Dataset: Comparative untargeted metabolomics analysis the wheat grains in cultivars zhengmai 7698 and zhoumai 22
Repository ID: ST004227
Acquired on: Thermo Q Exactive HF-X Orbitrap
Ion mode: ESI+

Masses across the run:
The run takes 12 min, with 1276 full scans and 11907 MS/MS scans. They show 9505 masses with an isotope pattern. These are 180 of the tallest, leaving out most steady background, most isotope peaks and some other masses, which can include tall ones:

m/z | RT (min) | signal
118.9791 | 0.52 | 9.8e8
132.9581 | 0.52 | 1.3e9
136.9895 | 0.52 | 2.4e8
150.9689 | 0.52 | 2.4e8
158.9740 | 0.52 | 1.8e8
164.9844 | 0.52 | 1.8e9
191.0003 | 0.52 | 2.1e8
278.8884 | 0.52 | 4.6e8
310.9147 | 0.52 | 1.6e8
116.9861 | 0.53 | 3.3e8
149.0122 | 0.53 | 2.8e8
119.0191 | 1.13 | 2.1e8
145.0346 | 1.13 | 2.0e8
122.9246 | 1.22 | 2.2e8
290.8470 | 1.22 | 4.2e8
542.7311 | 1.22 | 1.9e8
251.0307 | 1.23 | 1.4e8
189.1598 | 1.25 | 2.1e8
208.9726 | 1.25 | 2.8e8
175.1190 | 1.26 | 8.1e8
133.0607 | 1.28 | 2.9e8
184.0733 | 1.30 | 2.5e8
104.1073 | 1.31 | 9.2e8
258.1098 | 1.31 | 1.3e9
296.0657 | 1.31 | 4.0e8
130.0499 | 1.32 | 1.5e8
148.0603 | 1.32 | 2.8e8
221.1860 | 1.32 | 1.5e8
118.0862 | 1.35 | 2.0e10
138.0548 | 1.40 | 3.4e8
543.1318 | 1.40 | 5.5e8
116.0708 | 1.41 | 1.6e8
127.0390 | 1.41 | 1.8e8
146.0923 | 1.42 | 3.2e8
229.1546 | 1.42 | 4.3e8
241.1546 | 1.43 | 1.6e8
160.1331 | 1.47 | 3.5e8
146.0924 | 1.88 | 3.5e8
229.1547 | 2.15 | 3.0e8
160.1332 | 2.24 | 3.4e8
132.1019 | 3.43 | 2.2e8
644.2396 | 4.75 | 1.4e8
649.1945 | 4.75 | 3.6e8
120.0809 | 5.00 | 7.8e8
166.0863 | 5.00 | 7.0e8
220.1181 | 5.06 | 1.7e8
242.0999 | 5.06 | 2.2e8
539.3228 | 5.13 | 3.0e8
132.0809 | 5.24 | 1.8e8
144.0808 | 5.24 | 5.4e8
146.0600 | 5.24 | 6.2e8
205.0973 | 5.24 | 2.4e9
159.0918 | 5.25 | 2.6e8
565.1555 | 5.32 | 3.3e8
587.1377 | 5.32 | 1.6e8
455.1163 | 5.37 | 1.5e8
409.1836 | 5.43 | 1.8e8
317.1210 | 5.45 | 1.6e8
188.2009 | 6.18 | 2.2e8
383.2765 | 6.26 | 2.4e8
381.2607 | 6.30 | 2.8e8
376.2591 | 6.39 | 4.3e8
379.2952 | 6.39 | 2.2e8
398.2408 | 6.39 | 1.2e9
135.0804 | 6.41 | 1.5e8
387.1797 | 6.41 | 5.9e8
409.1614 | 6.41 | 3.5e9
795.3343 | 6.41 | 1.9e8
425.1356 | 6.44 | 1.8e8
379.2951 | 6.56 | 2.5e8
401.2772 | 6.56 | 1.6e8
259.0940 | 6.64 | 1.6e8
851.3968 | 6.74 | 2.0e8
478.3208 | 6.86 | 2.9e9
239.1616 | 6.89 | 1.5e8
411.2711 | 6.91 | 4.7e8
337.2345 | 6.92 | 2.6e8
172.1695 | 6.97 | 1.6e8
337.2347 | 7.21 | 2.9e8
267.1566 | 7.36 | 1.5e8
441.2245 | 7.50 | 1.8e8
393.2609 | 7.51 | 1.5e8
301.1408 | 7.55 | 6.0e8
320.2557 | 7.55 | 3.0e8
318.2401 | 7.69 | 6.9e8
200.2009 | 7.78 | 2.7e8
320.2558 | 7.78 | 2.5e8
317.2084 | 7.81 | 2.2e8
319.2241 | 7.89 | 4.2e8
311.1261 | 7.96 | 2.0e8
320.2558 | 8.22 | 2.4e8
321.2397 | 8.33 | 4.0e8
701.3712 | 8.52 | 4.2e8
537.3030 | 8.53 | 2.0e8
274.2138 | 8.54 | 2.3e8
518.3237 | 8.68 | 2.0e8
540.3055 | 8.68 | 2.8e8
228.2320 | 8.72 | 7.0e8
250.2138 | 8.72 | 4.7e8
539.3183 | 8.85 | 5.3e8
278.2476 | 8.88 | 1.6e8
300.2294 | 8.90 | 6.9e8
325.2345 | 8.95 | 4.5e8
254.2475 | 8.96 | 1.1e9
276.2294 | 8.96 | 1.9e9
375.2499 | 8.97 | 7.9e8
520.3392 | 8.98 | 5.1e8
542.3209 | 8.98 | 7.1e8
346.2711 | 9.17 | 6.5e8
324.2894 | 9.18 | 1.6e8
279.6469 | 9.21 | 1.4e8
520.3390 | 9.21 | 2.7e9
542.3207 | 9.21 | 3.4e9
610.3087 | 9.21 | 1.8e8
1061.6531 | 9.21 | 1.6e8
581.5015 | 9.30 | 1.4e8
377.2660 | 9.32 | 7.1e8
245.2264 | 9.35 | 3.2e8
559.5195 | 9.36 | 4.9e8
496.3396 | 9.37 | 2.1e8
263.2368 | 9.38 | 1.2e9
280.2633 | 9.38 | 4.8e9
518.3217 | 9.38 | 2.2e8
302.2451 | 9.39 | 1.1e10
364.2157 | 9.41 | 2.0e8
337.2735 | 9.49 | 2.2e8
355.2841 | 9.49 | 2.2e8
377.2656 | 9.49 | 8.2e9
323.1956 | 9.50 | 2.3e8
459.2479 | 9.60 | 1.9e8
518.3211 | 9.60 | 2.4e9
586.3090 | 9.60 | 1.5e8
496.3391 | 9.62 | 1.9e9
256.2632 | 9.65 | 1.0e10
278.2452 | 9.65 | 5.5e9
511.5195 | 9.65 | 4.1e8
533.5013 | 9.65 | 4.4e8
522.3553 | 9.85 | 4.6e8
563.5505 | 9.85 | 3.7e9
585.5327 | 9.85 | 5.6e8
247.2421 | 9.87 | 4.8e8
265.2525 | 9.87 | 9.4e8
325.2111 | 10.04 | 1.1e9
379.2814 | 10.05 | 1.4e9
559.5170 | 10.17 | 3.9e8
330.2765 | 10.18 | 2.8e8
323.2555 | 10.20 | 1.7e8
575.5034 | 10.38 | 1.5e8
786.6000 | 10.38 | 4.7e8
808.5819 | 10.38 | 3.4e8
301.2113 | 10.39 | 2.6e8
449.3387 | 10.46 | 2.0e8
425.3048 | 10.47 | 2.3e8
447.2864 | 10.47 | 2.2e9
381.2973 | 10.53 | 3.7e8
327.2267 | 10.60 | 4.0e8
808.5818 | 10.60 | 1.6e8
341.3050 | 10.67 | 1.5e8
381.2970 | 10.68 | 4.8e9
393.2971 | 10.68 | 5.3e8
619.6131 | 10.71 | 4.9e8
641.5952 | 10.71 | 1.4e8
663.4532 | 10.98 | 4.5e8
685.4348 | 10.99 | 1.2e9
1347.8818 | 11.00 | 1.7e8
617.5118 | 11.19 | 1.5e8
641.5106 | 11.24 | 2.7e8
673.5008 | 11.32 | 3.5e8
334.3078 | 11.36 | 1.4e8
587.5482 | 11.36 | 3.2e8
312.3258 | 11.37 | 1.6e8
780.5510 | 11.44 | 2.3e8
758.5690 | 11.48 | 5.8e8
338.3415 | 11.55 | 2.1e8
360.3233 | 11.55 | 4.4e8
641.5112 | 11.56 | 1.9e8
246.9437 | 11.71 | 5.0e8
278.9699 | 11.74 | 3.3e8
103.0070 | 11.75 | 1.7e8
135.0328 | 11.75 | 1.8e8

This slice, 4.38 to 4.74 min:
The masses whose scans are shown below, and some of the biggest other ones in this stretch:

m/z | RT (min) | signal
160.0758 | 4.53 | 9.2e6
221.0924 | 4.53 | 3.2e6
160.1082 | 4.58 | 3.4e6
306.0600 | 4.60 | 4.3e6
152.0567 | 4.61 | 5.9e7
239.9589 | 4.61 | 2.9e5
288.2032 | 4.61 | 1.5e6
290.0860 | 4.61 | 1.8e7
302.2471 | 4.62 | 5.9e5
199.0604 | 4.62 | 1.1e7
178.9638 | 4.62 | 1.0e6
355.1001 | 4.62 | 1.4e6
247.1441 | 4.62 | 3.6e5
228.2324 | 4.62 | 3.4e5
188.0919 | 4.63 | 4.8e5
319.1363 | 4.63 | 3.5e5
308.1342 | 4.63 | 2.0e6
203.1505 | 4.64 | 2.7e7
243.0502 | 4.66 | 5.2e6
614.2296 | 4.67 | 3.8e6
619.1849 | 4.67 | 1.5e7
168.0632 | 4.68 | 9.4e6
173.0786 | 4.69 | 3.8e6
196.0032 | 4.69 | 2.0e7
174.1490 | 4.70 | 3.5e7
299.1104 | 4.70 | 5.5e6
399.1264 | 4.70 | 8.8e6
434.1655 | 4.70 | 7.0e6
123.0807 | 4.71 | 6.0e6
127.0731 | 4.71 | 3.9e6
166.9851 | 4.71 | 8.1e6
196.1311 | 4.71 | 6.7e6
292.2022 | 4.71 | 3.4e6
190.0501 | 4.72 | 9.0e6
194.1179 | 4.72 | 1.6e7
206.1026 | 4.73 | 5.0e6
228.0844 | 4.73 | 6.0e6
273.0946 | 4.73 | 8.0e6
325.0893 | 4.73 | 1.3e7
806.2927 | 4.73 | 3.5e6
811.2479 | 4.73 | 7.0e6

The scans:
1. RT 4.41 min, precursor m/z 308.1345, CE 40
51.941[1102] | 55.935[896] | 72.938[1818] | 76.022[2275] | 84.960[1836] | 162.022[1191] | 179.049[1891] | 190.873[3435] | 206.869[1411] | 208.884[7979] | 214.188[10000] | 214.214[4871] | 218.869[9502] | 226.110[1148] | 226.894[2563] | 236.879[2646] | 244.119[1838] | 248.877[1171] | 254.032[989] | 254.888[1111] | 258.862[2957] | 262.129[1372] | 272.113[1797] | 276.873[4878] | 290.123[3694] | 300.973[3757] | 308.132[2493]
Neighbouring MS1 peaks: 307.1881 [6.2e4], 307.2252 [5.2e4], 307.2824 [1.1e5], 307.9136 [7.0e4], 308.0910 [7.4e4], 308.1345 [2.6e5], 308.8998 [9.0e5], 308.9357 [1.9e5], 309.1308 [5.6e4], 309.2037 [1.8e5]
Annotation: Ion formula C12H22NO8+; adduct and structure open. A better scan would help confirm this. Much of the strong signal is not assigned to this ion.

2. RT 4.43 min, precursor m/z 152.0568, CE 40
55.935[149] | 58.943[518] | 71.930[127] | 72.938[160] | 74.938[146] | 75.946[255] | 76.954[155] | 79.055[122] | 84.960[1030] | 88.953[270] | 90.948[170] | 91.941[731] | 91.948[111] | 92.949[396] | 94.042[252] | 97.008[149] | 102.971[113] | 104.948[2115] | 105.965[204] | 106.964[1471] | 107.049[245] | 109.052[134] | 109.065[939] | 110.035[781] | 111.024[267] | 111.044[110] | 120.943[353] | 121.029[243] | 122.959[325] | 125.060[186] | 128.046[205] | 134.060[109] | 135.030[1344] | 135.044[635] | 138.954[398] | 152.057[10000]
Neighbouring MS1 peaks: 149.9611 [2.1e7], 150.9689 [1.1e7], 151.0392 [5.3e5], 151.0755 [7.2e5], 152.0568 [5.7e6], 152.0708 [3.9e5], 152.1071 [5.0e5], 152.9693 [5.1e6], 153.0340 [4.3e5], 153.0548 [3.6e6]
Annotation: Ion formula C5H6N5O+; adduct and structure open.

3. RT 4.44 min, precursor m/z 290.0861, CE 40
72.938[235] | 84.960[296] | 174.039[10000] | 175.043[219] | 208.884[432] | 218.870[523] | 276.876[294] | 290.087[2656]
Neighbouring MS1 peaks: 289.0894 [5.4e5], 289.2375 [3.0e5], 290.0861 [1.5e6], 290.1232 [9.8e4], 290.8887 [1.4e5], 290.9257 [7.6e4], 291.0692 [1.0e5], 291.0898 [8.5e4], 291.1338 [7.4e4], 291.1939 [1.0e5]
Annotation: [M+Na]+ of C10H13N5O4; a weak lead is Adenosine, Nc1ncnc2c1ncn2C1OC(CO)C(O)C1O or something close to it. This ion alone may not settle the call.
Fragment ions:
m/z 174.039 C5H5N5NaO+
m/z 290.087 C10H13N5NaO4+ precursor

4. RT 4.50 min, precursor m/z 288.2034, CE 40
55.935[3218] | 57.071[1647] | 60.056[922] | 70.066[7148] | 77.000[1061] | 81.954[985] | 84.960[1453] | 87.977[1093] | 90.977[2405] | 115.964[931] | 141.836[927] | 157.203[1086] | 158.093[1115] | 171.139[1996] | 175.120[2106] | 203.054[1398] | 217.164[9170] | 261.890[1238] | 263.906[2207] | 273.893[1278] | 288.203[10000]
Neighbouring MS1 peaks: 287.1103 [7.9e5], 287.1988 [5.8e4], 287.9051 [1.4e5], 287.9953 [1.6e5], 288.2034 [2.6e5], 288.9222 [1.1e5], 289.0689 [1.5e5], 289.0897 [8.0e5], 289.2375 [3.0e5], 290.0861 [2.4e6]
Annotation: Tentative composition C12H26N5O3+. A better scan would help confirm this. The spectrum may be mixed.

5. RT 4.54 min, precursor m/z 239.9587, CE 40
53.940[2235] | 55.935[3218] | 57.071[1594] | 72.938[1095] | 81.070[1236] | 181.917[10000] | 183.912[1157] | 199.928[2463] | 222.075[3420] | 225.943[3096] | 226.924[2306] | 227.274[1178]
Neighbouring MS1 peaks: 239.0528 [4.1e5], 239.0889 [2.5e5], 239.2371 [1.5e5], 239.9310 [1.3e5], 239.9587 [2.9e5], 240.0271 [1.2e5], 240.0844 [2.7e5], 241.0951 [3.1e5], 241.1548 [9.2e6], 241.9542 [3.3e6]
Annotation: Likely inorganic or metal-containing ion. The spectrum may be mixed.

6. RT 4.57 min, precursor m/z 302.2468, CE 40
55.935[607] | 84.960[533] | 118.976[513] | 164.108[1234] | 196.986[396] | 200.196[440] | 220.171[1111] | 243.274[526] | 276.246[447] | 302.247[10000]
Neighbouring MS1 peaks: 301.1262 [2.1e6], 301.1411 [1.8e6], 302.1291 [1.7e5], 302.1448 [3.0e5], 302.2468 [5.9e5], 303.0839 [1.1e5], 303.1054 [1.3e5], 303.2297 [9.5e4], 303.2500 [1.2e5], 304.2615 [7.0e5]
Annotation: Tentative composition C20H32NO+. A better scan would help confirm this.

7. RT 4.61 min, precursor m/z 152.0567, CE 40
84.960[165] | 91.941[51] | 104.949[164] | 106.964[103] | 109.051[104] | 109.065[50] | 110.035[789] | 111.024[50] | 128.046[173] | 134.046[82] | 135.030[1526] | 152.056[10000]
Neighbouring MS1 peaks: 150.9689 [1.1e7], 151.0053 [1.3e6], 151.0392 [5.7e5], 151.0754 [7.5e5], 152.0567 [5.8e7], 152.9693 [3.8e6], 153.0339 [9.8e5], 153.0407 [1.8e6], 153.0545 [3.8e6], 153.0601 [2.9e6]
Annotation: guanine, C5H5N5O, [M+H]+, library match (level 2). SMILES Nc1nc(O)c2[nH]cnc2n1. (Organoheterocyclic compounds / Imidazopyrimidines).
Fragment ions:
m/z 109.051 C4H5N4+
m/z 110.035 C4H4N3O+
m/z 134.046 C5H4N5+
m/z 135.030 C5H3N4O+
m/z 152.056 C5H6N5O+ precursor

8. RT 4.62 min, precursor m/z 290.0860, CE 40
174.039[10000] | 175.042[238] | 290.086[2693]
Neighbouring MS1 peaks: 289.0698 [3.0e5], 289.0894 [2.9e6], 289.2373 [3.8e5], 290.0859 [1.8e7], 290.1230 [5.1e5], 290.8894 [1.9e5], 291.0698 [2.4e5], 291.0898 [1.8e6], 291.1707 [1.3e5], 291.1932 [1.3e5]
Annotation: [M+Na]+ of C10H13N5O4; a weak lead is 2'-Deoxyguanosine, N=c1nc(O)c2ncn(C3CC(O)C(CO)O3)c2[nH]1 or something close to it.
Structure candidates for C10H13N5O4 [M+Na]+, most likely first:
2'-Deoxyguanosine, N=c1nc(O)c2ncn(C3CC(O)C(CO)O3)c2[nH]1: 0.36
Nc1nc(=O)c2ncn(C3OC(CO)CC3O)c2[nH]1: 0.05
not listed: 0.59
Fragment ions:
m/z 174.039 C5H5N5NaO+
m/z 290.086 C10H13N5NaO4+ precursor

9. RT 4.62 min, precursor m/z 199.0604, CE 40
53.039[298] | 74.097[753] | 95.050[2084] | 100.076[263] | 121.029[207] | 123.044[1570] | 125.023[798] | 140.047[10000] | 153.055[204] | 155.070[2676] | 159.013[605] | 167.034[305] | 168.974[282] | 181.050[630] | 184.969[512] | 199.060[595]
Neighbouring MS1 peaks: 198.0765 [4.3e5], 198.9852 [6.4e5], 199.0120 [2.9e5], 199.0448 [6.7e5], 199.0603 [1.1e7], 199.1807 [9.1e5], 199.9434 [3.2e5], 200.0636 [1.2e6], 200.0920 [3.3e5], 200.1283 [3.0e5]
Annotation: [M+H]+ of Syringic acid (C9H10O5); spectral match. COc1cc(C(=O)O)cc(OC)c1O. Class: Benzene and substituted derivatives.
Fragment ions:
m/z 53.039 C4H5+
m/z 95.050 C6H7O+
m/z 121.029 C7H5O2+
m/z 123.044 C7H7O2+
m/z 125.023 C6H5O3+
m/z 140.047 C7H8O3+•
m/z 155.070 C8H11O3+
m/z 167.034 C8H7O4+
m/z 181.050 C9H9O4+
m/z 199.060 C9H11O5+ precursor

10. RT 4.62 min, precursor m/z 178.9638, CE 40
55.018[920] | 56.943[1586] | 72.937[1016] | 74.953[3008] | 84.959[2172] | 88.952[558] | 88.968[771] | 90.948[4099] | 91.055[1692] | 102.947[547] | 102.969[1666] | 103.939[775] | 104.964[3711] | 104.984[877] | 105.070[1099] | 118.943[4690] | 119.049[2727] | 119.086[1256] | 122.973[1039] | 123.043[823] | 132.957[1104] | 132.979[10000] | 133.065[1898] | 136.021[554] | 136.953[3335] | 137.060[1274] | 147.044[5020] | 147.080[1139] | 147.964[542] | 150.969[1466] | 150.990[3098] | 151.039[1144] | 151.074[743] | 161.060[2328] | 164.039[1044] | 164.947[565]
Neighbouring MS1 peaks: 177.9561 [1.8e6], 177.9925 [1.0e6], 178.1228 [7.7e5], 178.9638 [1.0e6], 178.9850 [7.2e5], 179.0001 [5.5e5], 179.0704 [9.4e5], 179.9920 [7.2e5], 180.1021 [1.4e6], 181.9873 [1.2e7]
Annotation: Likely inorganic or metal-containing ion. The spectrum may be mixed.

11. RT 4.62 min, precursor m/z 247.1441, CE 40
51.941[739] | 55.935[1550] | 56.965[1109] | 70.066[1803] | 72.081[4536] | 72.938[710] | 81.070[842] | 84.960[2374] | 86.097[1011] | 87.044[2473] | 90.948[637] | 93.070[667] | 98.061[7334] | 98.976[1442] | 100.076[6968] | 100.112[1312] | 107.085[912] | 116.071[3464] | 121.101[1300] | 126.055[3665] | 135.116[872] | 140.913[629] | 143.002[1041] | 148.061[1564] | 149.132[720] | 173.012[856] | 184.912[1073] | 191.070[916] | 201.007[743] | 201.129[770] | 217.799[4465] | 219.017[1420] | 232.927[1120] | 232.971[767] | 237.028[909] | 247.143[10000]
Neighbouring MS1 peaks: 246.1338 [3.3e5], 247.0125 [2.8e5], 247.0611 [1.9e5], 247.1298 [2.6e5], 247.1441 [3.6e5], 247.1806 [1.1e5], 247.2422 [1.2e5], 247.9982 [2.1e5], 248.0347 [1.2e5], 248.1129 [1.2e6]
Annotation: Small ions: 149.132 C11H17+, 121.101 C9H13+, 116.071 C5H10NO2+, 107.085 C8H11+, 100.112 C6H14N+, 100.076 C5H10NO+, 98.061 C5H8NO+, 93.070 C7H9+, 87.044 C4H7O2+, 86.097 C5H12N+, 81.070 C6H9+, 72.081 C4H10N+, 70.066 C4H8N+. Commonly read as 70.066 (proline immonium), though other structures fit. Formula candidates: C14H19N2O2+ 0.40. The spectrum may be mixed.

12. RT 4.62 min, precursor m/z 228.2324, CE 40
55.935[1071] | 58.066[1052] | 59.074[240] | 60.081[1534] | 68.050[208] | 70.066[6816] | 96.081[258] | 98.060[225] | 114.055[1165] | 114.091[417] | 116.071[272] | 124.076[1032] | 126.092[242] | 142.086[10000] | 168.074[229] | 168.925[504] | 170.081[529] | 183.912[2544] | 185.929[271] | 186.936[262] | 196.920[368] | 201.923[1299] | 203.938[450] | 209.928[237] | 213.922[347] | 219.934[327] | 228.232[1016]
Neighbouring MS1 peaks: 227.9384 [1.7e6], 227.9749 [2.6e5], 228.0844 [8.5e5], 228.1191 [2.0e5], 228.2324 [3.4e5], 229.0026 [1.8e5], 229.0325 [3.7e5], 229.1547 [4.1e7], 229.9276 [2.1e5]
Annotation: Small ions: 70.066 C4H8N+, 60.081 C3H10N+, 58.066 C3H8N+. Commonly read as 70.066 (proline immonium), though other structures fit. The spectrum may be mixed.

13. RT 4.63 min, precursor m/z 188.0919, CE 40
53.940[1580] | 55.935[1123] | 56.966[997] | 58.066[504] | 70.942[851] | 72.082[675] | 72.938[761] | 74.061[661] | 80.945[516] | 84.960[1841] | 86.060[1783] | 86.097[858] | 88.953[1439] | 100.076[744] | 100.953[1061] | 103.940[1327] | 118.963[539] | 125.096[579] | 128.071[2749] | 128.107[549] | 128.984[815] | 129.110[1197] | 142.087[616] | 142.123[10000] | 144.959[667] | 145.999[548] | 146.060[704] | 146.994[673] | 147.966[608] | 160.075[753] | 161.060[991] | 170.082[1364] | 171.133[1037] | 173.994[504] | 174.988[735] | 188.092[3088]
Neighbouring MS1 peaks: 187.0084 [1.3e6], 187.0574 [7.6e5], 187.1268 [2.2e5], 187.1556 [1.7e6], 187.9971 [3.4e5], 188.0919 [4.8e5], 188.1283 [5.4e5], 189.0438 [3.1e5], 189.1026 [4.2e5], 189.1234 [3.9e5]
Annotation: Tentative composition C8H14NO4+. The spectrum may be mixed.

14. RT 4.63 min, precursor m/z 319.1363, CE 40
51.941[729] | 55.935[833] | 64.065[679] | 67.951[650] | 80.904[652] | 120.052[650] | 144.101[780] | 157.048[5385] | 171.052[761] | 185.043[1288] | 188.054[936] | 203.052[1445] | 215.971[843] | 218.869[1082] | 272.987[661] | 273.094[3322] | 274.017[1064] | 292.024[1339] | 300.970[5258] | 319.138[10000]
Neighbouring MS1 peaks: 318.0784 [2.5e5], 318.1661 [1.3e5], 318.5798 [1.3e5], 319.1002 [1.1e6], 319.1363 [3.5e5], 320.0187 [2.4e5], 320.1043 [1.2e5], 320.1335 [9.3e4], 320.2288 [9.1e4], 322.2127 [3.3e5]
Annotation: Tentative composition C12H24NaO8+. The spectrum may be mixed.

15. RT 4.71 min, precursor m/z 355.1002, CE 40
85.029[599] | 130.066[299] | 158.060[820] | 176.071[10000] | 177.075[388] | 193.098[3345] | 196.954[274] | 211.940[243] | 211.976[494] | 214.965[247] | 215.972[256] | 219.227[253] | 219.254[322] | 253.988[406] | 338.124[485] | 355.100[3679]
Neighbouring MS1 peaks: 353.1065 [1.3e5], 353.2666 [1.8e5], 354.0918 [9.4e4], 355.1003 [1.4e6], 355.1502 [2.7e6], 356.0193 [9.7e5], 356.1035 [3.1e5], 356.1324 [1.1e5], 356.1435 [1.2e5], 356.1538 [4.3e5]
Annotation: Ion formula C14H20NaO9+; adduct and structure open. A better scan would help confirm this. Much of the strong signal is not assigned to this ion. The spectrum may be mixed.

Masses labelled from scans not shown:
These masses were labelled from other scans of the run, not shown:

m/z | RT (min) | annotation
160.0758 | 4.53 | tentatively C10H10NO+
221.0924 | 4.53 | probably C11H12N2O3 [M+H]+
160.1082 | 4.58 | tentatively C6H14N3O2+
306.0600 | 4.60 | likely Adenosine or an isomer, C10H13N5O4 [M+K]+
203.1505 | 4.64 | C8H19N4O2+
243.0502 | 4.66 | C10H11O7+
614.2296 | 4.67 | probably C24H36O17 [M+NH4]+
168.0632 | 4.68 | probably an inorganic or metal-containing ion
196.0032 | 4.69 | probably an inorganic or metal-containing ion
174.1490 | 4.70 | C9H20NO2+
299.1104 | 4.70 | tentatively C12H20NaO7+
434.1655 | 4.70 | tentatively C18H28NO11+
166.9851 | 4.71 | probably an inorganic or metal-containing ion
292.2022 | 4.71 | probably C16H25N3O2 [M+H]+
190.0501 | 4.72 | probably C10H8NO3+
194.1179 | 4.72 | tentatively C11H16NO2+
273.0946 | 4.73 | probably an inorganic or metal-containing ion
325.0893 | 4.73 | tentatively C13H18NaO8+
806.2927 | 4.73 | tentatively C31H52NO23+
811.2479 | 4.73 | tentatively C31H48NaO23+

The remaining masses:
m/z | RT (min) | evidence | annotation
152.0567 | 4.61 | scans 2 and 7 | putatively guanine, C5H5N5O [M+H]+
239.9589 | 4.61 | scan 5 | probably an inorganic or metal-containing ion
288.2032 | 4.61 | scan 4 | tentatively C12H26N5O3+ (the spectrum may be mixed)
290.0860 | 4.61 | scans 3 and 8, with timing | probably [M+Na]+ of the molecule that gives 306.0600 (likely Adenosine or an isomer)
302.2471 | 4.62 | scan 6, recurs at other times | tentatively C20H32NO+ (perhaps background, or a peak's tail)
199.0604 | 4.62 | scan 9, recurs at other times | putatively Syringic acid, C9H10O5 [M+H]+ (perhaps background, or a peak's tail)
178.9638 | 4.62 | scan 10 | probably an inorganic or metal-containing ion
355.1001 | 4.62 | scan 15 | probably C14H20NaO9+ (the spectrum may be mixed)
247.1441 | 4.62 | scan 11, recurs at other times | unknown (perhaps background, or a peak's tail)
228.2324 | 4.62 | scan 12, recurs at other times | unknown (perhaps background, or a peak's tail)
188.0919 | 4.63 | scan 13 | tentatively C8H14NO4+ (the spectrum may be mixed)
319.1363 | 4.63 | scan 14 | tentatively C12H24NaO8+ (the spectrum may be mixed)
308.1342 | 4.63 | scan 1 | probably C12H22NO8+ (the spectrum may be mixed)
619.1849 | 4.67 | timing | probably [M+Na]+ of the molecule that gives 614.2296 (C24H36O17)
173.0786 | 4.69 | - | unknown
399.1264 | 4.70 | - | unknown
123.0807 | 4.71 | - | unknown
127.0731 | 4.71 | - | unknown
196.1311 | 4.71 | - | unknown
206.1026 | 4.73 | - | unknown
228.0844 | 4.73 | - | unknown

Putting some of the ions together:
- At 4.60 min, 2 masses probably come from one molecule, likely Adenosine or an isomer (C10H13N5O4): 306.0600 [M+K]+ and 290.0860 [M+Na]+.
- At 4.67 min, 2 masses probably come from one molecule, C24H36O17: 614.2296 [M+NH4]+ and 619.1849 [M+Na]+.